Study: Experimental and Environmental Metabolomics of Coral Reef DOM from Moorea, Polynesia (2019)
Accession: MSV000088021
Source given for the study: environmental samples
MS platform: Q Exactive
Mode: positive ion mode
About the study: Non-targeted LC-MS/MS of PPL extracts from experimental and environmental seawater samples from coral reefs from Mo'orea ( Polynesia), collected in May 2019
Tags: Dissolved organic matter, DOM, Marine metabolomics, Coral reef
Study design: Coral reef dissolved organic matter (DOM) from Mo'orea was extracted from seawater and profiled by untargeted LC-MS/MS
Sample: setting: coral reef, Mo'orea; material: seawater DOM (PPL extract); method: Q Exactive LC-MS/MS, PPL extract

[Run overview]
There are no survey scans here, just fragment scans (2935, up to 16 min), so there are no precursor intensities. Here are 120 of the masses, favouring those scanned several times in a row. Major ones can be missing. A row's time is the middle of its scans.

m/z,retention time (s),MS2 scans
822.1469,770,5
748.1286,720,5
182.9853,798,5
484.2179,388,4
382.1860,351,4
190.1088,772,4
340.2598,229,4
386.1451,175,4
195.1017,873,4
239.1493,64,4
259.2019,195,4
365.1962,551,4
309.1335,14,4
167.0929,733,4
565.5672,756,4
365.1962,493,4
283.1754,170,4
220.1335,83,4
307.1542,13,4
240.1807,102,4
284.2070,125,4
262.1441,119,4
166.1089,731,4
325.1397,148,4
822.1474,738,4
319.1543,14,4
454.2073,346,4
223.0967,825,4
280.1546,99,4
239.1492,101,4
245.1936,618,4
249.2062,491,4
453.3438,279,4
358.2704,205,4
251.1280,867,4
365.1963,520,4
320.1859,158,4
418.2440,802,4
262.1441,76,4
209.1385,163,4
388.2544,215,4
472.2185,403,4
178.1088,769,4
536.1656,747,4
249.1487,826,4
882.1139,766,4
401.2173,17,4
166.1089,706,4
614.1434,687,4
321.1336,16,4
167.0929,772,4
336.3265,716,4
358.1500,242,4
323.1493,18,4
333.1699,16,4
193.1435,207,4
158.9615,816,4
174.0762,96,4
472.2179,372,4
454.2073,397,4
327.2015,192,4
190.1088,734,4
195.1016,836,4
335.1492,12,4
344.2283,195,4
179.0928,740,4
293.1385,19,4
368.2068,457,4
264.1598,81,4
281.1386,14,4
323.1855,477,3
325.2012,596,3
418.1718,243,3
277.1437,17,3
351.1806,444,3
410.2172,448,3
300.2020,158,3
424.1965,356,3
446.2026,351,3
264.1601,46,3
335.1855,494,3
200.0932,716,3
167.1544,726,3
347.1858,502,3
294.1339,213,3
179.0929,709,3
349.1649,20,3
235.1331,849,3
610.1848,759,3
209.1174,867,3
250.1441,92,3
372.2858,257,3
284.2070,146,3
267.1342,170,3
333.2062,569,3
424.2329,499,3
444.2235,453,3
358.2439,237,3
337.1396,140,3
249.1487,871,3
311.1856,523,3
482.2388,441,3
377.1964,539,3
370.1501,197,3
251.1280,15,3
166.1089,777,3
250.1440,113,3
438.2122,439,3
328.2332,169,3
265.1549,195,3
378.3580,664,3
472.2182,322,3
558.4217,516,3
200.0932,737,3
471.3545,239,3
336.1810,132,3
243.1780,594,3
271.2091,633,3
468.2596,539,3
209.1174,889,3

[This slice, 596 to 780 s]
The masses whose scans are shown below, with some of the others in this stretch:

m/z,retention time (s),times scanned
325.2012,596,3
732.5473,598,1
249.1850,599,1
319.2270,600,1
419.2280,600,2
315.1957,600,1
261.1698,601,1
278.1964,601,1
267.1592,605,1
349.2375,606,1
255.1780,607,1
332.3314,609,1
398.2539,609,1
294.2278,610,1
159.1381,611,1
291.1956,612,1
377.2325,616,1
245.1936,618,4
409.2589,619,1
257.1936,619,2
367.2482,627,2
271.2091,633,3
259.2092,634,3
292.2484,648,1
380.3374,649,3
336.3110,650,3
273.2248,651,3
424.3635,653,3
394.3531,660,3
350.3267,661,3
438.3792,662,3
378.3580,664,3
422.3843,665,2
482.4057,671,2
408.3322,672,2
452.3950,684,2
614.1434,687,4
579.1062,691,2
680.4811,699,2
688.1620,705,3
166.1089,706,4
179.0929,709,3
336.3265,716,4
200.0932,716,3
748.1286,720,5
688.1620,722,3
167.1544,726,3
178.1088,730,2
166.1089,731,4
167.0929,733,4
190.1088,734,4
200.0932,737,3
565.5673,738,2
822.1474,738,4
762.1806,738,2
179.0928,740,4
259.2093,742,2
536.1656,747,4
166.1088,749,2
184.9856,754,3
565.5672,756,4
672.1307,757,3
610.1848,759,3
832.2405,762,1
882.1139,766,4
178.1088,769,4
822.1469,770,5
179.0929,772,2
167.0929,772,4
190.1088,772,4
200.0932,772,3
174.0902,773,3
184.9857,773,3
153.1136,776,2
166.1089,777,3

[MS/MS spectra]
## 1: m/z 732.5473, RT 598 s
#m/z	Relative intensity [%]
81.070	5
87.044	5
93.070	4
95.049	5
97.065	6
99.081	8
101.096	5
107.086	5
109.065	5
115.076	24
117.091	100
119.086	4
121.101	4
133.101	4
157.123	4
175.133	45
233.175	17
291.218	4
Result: Tentatively PPG (12), CC(O)COC(C)COC(C)COC(C)COC(C)COC(C)COC(C)COC(C)COC(C)COC(C)COC(C)COC(C)CO (C36H74O13, [M+NH4]+). (p = 0.66). Class: Organooxygen compounds.
Fragment ions: 233.175 = C12H25O4+; 175.133 = C9H19O3+; 157.123 = C9H17O2+; 117.091 = C6H13O2+; 115.076 = C6H11O2+; 109.065 = C7H9O+; 107.086 = C8H11+; 101.096 = C6H13O+; 99.081 = C6H11O+; 97.065 = C6H9O+; 95.049 = C6H7O+; 87.044 = C4H7O2+; 81.070 = C6H9+
Candidates for C36H74O13 [M+NH4]+, with the chance of each: PPG (12), CC(O)COC(C)COC(C)COC(C)COC(C)COC(C)COC(C)COC(C)COC(C)COC(C)COC(C)COC(C)CO 66%; OCCCOCCCOCCCOCCCOCCCOCCCOCCCOCCCOCCCOCCCOCCCOCCCO 5%; not listed 29%

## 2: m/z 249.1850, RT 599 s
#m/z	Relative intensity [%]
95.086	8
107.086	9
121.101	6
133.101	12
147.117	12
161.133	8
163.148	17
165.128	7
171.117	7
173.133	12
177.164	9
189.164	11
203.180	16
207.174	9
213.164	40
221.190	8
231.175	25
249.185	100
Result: C16H25O2+; most likely C16H24O2 as [M+H]+. No structure assigned. (p = 0.77).
Fragment ions: 249.185 = precursor; 231.175 = C16H23O+ loss of H2O; 221.190 = C15H25O+ loss of CO; 213.164 = C16H21+ loss of 2 H2O; 207.174 = C14H23O+ loss of C2H2O; 203.180 = C15H23+ loss of CH2O2; 189.164 = C14H21+ loss of C2H4O2; 177.164 = C13H21+ loss of C3H4O2; 173.133 = C13H17+ loss of C3H8O2; 171.117 = C13H15+; 165.128 = C11H17O+ loss of C5H8O; 163.148 = C12H19+ loss of C4H6O2; 161.133 = C12H17+ loss of C4H8O2; 147.117 = C11H15+; 133.101 = C10H13+; 121.101 = C9H13+; 107.086 = C8H11+; 95.086 = C7H11+

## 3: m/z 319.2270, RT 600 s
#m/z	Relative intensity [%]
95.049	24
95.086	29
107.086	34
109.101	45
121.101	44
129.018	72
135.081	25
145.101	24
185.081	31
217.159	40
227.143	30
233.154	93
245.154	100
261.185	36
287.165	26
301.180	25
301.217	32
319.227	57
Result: Ion formula C20H31O3+; adduct and structure open. (p = 1.00).
Fragment ions: 319.227 = precursor; 301.217 = C20H29O2+ loss of H2O; 261.185 = C17H25O2+ loss of C3H6O; 245.154 = C16H21O2+ loss of C4H10O; 233.154 = C15H21O2+ loss of C5H10O; 217.159 = C15H21O+; 145.101 = C11H13+; 135.081 = C9H11O+; 121.101 = C9H13+; 109.101 = C8H13+; 107.086 = C8H11+; 95.086 = C7H11+; 95.049 = C6H7O+

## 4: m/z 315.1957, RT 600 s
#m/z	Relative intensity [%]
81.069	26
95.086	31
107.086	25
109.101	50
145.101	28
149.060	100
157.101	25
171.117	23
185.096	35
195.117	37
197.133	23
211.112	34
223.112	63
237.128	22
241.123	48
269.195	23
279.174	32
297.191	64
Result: Ion formula C20H27O3+; adduct and structure open. (p = 1.00).
Fragment ions: 279.174 = C20H23O+ loss of 2 H2O; 241.123 = C16H17O2+ loss of C4H10O; 237.128 = C17H17O+; 211.112 = C15H15O+; 197.133 = C15H17+; 195.117 = C15H15+; 185.096 = C13H13O+; 171.117 = C13H15+; 157.101 = C12H13+; 149.060 = C9H9O2+; 145.101 = C11H13+; 109.101 = C8H13+; 107.086 = C8H11+; 95.086 = C7H11+; 81.069 = C6H9+

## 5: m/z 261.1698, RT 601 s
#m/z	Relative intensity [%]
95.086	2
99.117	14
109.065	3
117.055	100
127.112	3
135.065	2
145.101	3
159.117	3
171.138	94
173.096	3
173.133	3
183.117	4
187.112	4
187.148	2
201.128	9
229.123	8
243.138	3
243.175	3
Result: C13H25O5+; most likely C13H24O5 as [M+H]+. No structure assigned. (p = 1.00).
Fragment ions: 171.138 = C10H19O2+ loss of C3H6O3; 117.055 = C5H9O3+; 99.117 = C7H15+

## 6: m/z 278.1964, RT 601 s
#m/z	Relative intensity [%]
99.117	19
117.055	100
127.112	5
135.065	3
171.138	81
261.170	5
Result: Appears at about the same time as scan 5, and the two masses fit one molecule, C13H24O5, as [M+H]+ there and [M+NH4]+ here. That would make the ion C13H28NO5+.
Fragment ions: 261.170 = C13H25O5+ loss of NH3; 171.138 = C10H19O2+; 127.112 = C8H15O+; 117.055 = C5H9O3+; 99.117 = C7H15+

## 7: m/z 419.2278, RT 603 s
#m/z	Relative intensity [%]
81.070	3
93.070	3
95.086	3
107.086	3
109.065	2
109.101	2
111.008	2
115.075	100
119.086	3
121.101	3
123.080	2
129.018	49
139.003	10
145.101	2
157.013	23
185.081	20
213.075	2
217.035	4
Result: [M+H]+ of C20H34O9; a weak lead is CCCCOC(=O)COC(=O)CC(O)(CC(=O)OCCCC)C(=O)OCCCC or something close to it. (p = 0.51). Class: Carboxylic acids and derivatives.
Fragment ions: 185.081 = C9H13O4+; 157.013 = C6H5O5+; 129.018 = C5H5O4+; 115.075 = C6H11O2+

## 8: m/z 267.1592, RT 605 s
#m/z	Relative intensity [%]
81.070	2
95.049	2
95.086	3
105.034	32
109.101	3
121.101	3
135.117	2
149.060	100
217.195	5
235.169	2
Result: Tentatively 2-(2-butoxyethoxy)ethyl benzoate, CCCCOCCOCCOC(=O)c1ccccc1 (C15H22O4, [M+H]+). (p = 0.69). Class: Benzene and substituted derivatives.
Fragment ions: 149.060 = C9H9O2+; 105.034 = C7H5O+
Candidates for C15H22O4 [M+H]+, with the chance of each: 2-(2-butoxyethoxy)ethyl benzoate, CCCCOCCOCCOC(=O)c1ccccc1 69%; not listed 31%

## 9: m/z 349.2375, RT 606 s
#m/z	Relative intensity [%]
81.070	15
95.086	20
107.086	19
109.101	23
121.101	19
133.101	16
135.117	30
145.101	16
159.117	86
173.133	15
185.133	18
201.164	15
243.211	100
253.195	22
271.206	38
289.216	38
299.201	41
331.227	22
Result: C21H33O4+; most likely C21H32O4 as [M+H]+. No structure assigned. (p = 0.86).
Fragment ions: 331.227 = C21H31O3+ loss of H2O; 299.201 = C20H27O2+; 289.216 = C19H29O2+ loss of C2H4O2; 271.206 = C19H27O+ loss of C2H6O3; 253.195 = C19H25+; 243.211 = C18H27+; 201.164 = C15H21+; 185.133 = C14H17+; 173.133 = C13H17+; 159.117 = C12H15+; 145.101 = C11H13+; 135.117 = C10H15+; 133.101 = C10H13+; 121.101 = C9H13+; 109.101 = C8H13+; 107.086 = C8H11+; 95.086 = C7H11+; 81.070 = C6H9+

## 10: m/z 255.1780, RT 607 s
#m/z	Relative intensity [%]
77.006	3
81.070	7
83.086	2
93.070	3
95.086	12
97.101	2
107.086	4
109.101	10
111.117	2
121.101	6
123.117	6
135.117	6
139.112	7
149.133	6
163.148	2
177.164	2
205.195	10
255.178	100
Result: Ion formula probably C15H27OS+. (p = 0.76).
Fragment ions: 255.178 = precursor; 205.195 = C15H25+ loss of H2OS; 177.164 = C13H21+ loss of C2H6OS; 163.148 = C12H19+ loss of C3H8OS; 149.133 = C11H17+; 139.112 = C9H15O+; 135.117 = C10H15+; 123.117 = C9H15+; 121.101 = C9H13+; 111.117 = C8H15+; 109.101 = C8H13+; 107.086 = C8H11+; 97.101 = C7H13+; 95.086 = C7H11+; 93.070 = C7H9+; 83.086 = C6H11+; 81.070 = C6H9+; 77.006 = C2H5OS+

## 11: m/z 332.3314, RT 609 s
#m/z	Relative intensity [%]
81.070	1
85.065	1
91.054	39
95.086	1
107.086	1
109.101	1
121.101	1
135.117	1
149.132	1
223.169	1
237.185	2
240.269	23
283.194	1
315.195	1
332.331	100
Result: Benzyl-dimethyl-tetradecylammonium, CCCCCCCCCCCCCC[N+](C)(C)Cc1ccccc1 or a close isomer (C23H42N, [M]+). (p = 0.96). Class: Benzene and substituted derivatives.
Fragment ions: 332.331 = precursor; 240.269 = C16H34N+ loss of C7H8; 91.054 = C7H7+

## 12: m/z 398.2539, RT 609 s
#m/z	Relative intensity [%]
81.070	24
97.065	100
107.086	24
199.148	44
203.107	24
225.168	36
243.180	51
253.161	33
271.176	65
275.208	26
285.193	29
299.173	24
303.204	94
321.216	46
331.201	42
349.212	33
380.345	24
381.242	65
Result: Ion formula probably C21H36NO6+. (p = 0.84).
Fragment ions: 299.173 = C15H25NO5+•; 203.107 = C13H15O2+; 199.148 = C15H19+; 107.086 = C8H11+; 97.065 = C6H9O+; 81.070 = C6H9+

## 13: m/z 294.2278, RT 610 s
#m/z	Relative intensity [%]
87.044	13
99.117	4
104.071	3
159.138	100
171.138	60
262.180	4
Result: C14H32NO5+; most likely C14H28O5 as [M+NH4]+. No structure assigned. (p = 0.89).
Fragment ions: 159.138 = C9H19O2+; 99.117 = C7H15+; 87.044 = C4H7O2+

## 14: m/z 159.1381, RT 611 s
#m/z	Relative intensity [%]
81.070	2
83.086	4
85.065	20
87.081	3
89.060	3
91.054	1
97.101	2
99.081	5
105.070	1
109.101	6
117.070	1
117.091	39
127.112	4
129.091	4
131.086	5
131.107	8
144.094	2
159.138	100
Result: Ion formula C9H19O2+; adduct and structure open. (p = 1.00).
Fragment ions: 159.138 = precursor; 131.107 = C7H15O2+ loss of C2H4; 129.091 = C7H13O2+ loss of C2H6; 127.112 = C8H15O+ loss of CH4O; 117.091 = C6H13O2+ loss of C3H6; 109.101 = C8H13+; 99.081 = C6H11O+ loss of C3H8O; 97.101 = C7H13+ loss of C2H6O2; 87.081 = C5H11O+ loss of C4H8O; 85.065 = C5H9O+ loss of C4H10O; 83.086 = C6H11+ loss of C3H8O2; 81.070 = C6H9+

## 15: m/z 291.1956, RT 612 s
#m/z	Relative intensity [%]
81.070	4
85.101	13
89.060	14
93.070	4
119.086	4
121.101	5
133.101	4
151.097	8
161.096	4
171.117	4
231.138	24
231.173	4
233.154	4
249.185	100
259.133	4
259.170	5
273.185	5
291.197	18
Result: Ion formula C18H27O3+; adduct and structure open. (p = 1.00).
Fragment ions: 291.197 = precursor; 273.185 = C18H25O2+ loss of H2O; 259.170 = C17H23O2+ loss of CH4O; 249.185 = C16H25O2+ loss of C2H2O; 233.154 = C15H21O2+ loss of C3H6O; 231.138 = C15H19O2+ loss of C3H8O; 121.101 = C9H13+; 85.101 = C6H13+

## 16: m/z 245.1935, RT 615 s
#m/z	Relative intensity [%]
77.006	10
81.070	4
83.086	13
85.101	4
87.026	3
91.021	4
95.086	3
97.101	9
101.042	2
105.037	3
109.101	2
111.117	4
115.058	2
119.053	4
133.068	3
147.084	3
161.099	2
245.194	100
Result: C14H29OS+; most likely C14H28OS as [M+H]+. No structure assigned. (p = 0.90).
Fragment ions: 245.194 = precursor; 161.099 = C8H17OS+ loss of C6H12; 147.084 = C7H15OS+ loss of C7H14; 133.068 = C6H13OS+; 119.053 = C5H11OS+; 115.058 = C6H11S+; 111.117 = C8H15+; 109.101 = C8H13+; 105.037 = C4H9OS+; 101.042 = C5H9S+; 97.101 = C7H13+; 95.086 = C7H11+; 91.021 = C3H7OS+; 87.026 = C4H7S+; 85.101 = C6H13+; 83.086 = C6H11+; 81.070 = C6H9+; 77.006 = C2H5OS+

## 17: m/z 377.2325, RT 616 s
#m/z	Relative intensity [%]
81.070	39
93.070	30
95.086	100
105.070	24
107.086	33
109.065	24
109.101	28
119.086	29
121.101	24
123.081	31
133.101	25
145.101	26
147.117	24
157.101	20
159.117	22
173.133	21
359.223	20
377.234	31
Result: Ion formula C22H33O5+; adduct and structure open. (p = 1.00).
Fragment ions: 377.234 = precursor; 173.133 = C13H17+; 159.117 = C12H15+; 157.101 = C12H13+; 147.117 = C11H15+; 145.101 = C11H13+; 133.101 = C10H13+; 123.081 = C8H11O+; 121.101 = C9H13+; 119.086 = C9H11+; 109.101 = C8H13+; 109.065 = C7H9O+; 107.086 = C8H11+; 105.070 = C8H9+; 95.086 = C7H11+; 93.070 = C7H9+; 81.070 = C6H9+

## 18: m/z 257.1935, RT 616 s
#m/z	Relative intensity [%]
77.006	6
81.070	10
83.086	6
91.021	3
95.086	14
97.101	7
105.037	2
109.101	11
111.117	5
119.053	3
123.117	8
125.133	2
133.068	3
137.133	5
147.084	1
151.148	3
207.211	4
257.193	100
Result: Ion formula C15H29OS+; adduct and structure open. (p = 0.95).
Fragment ions: 257.193 = precursor; 207.211 = C15H27+ loss of H2OS; 151.148 = C11H19+; 147.084 = C7H15OS+; 137.133 = C10H17+; 133.068 = C6H13OS+; 125.133 = C9H17+; 123.117 = C9H15+; 119.053 = C5H11OS+; 111.117 = C8H15+; 109.101 = C8H13+; 105.037 = C4H9OS+; 97.101 = C7H13+; 95.086 = C7H11+; 91.021 = C3H7OS+; 83.086 = C6H11+; 81.070 = C6H9+; 77.006 = C2H5OS+

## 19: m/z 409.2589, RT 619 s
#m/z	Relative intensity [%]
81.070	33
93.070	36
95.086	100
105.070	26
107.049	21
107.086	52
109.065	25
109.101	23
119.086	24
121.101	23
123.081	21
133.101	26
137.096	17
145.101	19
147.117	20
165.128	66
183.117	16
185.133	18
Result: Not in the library, but it fragments like a known compound (CC1C2=CC(=O)OC2(O)CC2C1C(O)CC1C(C)(CO)CCCC21C) offset by +58.0419 = +C3H6O. So [M+H]+ of C23H36O6. The scaffold is a hypothesis.
Fragment ions: 183.117 = C14H15+; 165.128 = C11H17O+; 147.117 = C11H15+; 145.101 = C11H13+; 137.096 = C9H13O+; 133.101 = C10H13+; 123.081 = C8H11O+; 121.101 = C9H13+; 119.086 = C9H11+; 109.101 = C8H13+; 109.065 = C7H9O+; 107.086 = C8H11+; 107.049 = C7H7O+; 105.070 = C8H9+; 95.086 = C7H11+; 93.070 = C7H9+; 81.070 = C6H9+

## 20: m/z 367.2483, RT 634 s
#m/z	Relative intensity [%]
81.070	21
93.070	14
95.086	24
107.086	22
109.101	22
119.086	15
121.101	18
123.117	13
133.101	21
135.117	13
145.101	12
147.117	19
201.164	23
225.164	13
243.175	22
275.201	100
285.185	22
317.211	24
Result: C21H35O5+; most likely C21H34O5 as [M+H]+. No structure assigned. (p = 0.94).
Fragment ions: 317.211 = C20H29O3+; 285.185 = C19H25O2+; 275.201 = C18H27O2+ loss of C3H8O3; 201.164 = C15H21+; 147.117 = C11H15+; 145.101 = C11H13+; 135.117 = C10H15+; 133.101 = C10H13+; 123.117 = C9H15+; 121.101 = C9H13+; 119.086 = C9H11+; 109.101 = C8H13+; 107.086 = C8H11+; 95.086 = C7H11+; 93.070 = C7H9+; 81.070 = C6H9+

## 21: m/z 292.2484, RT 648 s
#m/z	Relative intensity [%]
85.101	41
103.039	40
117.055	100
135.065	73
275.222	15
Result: C15H34NO4+; most likely C15H30O4 as [M+NH4]+. No structure assigned. (p = 0.98).
Fragment ions: 275.222 = C15H31O4+ loss of NH3; 135.065 = C5H11O4+; 117.055 = C5H9O3+; 103.039 = C4H7O3+; 85.101 = C6H13+
Candidates for C15H30O4 [M+NH4]+, with the chance of each: methyl 2-(2-decoxyethoxy)acetate, CCCCCCCCCCOCCOCC(=O)OC 12%; not listed 88%

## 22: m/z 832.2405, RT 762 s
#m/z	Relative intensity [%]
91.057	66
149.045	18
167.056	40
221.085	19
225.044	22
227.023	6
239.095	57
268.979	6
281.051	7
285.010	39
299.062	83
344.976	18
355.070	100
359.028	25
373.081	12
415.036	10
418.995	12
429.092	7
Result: Reads as siloxane background ion. (p = 0.95)

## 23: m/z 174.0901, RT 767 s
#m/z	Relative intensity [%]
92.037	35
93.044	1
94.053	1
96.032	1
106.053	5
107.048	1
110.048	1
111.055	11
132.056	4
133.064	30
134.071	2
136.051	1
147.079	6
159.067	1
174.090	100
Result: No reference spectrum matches. Formula: undetermined. Losses from the precursor: HCN to 147.079. Fragments with one fitting formula: 134.071 C7H8N3+, 132.056 C7H6N3+.

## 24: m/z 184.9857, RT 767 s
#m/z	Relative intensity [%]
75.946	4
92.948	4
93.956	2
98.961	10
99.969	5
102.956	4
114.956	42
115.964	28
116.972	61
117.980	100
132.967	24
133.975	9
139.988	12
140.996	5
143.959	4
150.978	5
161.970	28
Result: Reads as inorganic or metal-containing ion. (p = 0.80)

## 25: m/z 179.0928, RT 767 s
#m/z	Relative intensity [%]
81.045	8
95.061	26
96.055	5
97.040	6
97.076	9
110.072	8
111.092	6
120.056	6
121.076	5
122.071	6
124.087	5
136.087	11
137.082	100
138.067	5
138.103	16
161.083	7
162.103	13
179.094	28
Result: C8H11N4O+; most likely C8H10N4O as [M+H]+. No structure assigned. (p = 0.81).
Fragment ions: 179.094 = precursor; 161.083 = C8H9N4+ loss of H2O; 138.067 = C6H8N3O+ loss of C2H3N; 137.082 = C6H9N4+ loss of C2H2O; 136.087 = C7H10N3+ loss of HNCO; 124.087 = C6H10N3+ loss of C2HNO; 122.071 = C6H8N3+ loss of C2H3NO; 121.076 = C7H9N2+ loss of CH2N2O; 120.056 = C6H6N3+ loss of C2H5NO; 111.092 = C6H11N2+ loss of C2N2O; 110.072 = C5H8N3+ loss of C3H3NO; 97.076 = C5H9N2+ loss of C3H2N2O; 97.040 = C4H5N2O+ loss of C4H6N2; 96.055 = C4H6N3+ loss of C4H5NO; 95.061 = C5H7N2+ loss of C3H4N2O; 81.045 = C4H5N2+ loss of C4H6N2O

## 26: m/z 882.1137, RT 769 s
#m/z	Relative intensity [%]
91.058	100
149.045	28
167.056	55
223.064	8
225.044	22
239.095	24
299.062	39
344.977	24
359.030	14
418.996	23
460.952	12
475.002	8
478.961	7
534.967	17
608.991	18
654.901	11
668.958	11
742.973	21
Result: Reads as siloxane background ion. (p = 0.95)

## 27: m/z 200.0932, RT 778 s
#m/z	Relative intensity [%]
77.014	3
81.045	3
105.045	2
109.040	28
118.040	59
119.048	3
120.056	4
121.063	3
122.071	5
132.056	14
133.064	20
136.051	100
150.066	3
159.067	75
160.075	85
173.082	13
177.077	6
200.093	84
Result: Ion formula C10H10N5+; adduct and structure open. (p = 0.93).
Fragment ions: 200.093 = precursor; 173.082 = C9H9N4+ loss of HCN; 160.075 = C8H8N4+•; 159.067 = C8H7N4+ loss of C2H3N; 133.064 = C7H7N3+•; 132.056 = C7H6N3+ loss of C3H4N2; 122.071 = C6H8N3+ loss of C4H2N2; 120.056 = C6H6N3+ loss of C4H4N2; 118.040 = C6H4N3+ loss of C4H6N2

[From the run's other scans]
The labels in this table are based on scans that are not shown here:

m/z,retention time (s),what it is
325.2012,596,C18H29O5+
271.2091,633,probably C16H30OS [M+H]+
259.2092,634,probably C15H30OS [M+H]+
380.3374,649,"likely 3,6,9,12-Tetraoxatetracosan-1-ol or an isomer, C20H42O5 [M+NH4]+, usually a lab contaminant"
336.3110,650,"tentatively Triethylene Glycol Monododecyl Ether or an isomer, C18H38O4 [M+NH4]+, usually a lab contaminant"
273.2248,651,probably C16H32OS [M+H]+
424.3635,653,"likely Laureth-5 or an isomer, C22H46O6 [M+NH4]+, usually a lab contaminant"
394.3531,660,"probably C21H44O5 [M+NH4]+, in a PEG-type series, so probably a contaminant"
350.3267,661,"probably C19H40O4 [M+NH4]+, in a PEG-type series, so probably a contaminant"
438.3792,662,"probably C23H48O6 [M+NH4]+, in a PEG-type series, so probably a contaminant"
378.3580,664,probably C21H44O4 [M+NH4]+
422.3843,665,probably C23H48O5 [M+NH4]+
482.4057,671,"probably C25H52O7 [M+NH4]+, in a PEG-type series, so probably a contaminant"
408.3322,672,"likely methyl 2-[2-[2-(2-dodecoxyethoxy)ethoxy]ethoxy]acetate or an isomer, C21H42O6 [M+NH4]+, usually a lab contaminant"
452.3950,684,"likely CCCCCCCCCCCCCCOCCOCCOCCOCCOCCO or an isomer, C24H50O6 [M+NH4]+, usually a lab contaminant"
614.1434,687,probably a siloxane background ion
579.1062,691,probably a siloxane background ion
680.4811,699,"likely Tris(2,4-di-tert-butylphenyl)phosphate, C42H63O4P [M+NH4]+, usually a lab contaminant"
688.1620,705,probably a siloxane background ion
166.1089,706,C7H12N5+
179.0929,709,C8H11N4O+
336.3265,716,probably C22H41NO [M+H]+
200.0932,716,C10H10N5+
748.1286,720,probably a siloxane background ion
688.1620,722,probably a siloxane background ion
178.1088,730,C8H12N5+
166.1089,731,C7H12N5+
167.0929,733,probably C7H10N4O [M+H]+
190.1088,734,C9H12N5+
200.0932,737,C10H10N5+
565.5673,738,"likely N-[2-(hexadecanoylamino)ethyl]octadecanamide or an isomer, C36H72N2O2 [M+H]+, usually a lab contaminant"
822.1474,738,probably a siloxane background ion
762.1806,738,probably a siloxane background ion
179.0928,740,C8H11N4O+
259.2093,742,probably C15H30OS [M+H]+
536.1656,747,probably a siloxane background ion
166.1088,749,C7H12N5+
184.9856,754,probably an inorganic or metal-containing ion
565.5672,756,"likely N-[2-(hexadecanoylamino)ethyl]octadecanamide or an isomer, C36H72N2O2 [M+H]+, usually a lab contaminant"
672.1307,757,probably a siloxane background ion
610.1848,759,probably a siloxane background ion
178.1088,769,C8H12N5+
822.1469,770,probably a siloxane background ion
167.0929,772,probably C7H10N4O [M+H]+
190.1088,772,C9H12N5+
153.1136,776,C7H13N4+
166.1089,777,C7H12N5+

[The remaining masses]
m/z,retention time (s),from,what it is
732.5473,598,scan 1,"tentatively PPG (12), C36H74O13 [M+NH4]+, usually a lab contaminant"
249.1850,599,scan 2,probably C16H24O2 [M+H]+
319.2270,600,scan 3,C20H31O3+
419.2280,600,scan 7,"tentatively CCCCOC(=O)COC(=O)CC(O)(CC(=O)OCCCC)C(=O)OCCCC or an isomer, C20H34O9 [M+H]+, usually a lab contaminant"
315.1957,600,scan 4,C20H27O3+
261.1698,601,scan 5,probably C13H24O5 [M+H]+
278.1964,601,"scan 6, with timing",probably [M+NH4]+ of the molecule that gives 261.1698 (C13H24O5)
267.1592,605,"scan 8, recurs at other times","tentatively 2-(2-butoxyethoxy)ethyl benzoate, C15H22O4 [M+H]+, usually a lab contaminant (perhaps background, or a peak's tail)"
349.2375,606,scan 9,probably C21H32O4 [M+H]+
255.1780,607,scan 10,tentatively C15H27OS+
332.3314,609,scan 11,"Benzyl-dimethyl-tetradecylammonium or an isomer, C23H42N [M]+, usually a lab contaminant"
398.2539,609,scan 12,tentatively C21H36NO6+
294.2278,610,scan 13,probably C14H28O5 [M+NH4]+
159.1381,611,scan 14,C9H19O2+
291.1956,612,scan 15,C18H27O3+
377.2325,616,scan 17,C22H33O5+
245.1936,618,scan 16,probably C14H28OS [M+H]+
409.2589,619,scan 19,probably C23H36O6 [M+H]+
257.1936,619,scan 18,C15H29OS+
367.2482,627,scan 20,probably C21H34O5 [M+H]+
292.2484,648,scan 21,probably C15H30O4 [M+NH4]+
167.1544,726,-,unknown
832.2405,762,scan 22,probably a siloxane background ion
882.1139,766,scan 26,probably a siloxane background ion
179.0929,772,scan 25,probably C8H10N4O [M+H]+
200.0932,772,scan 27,C10H10N5+
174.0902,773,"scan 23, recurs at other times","unknown (perhaps background, or a peak's tail)"
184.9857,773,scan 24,probably an inorganic or metal-containing ion

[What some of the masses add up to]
- At 601 s, 2 masses probably come from one molecule, C13H24O5: 261.1698 [M+H]+ and 278.1964 [M+NH4]+.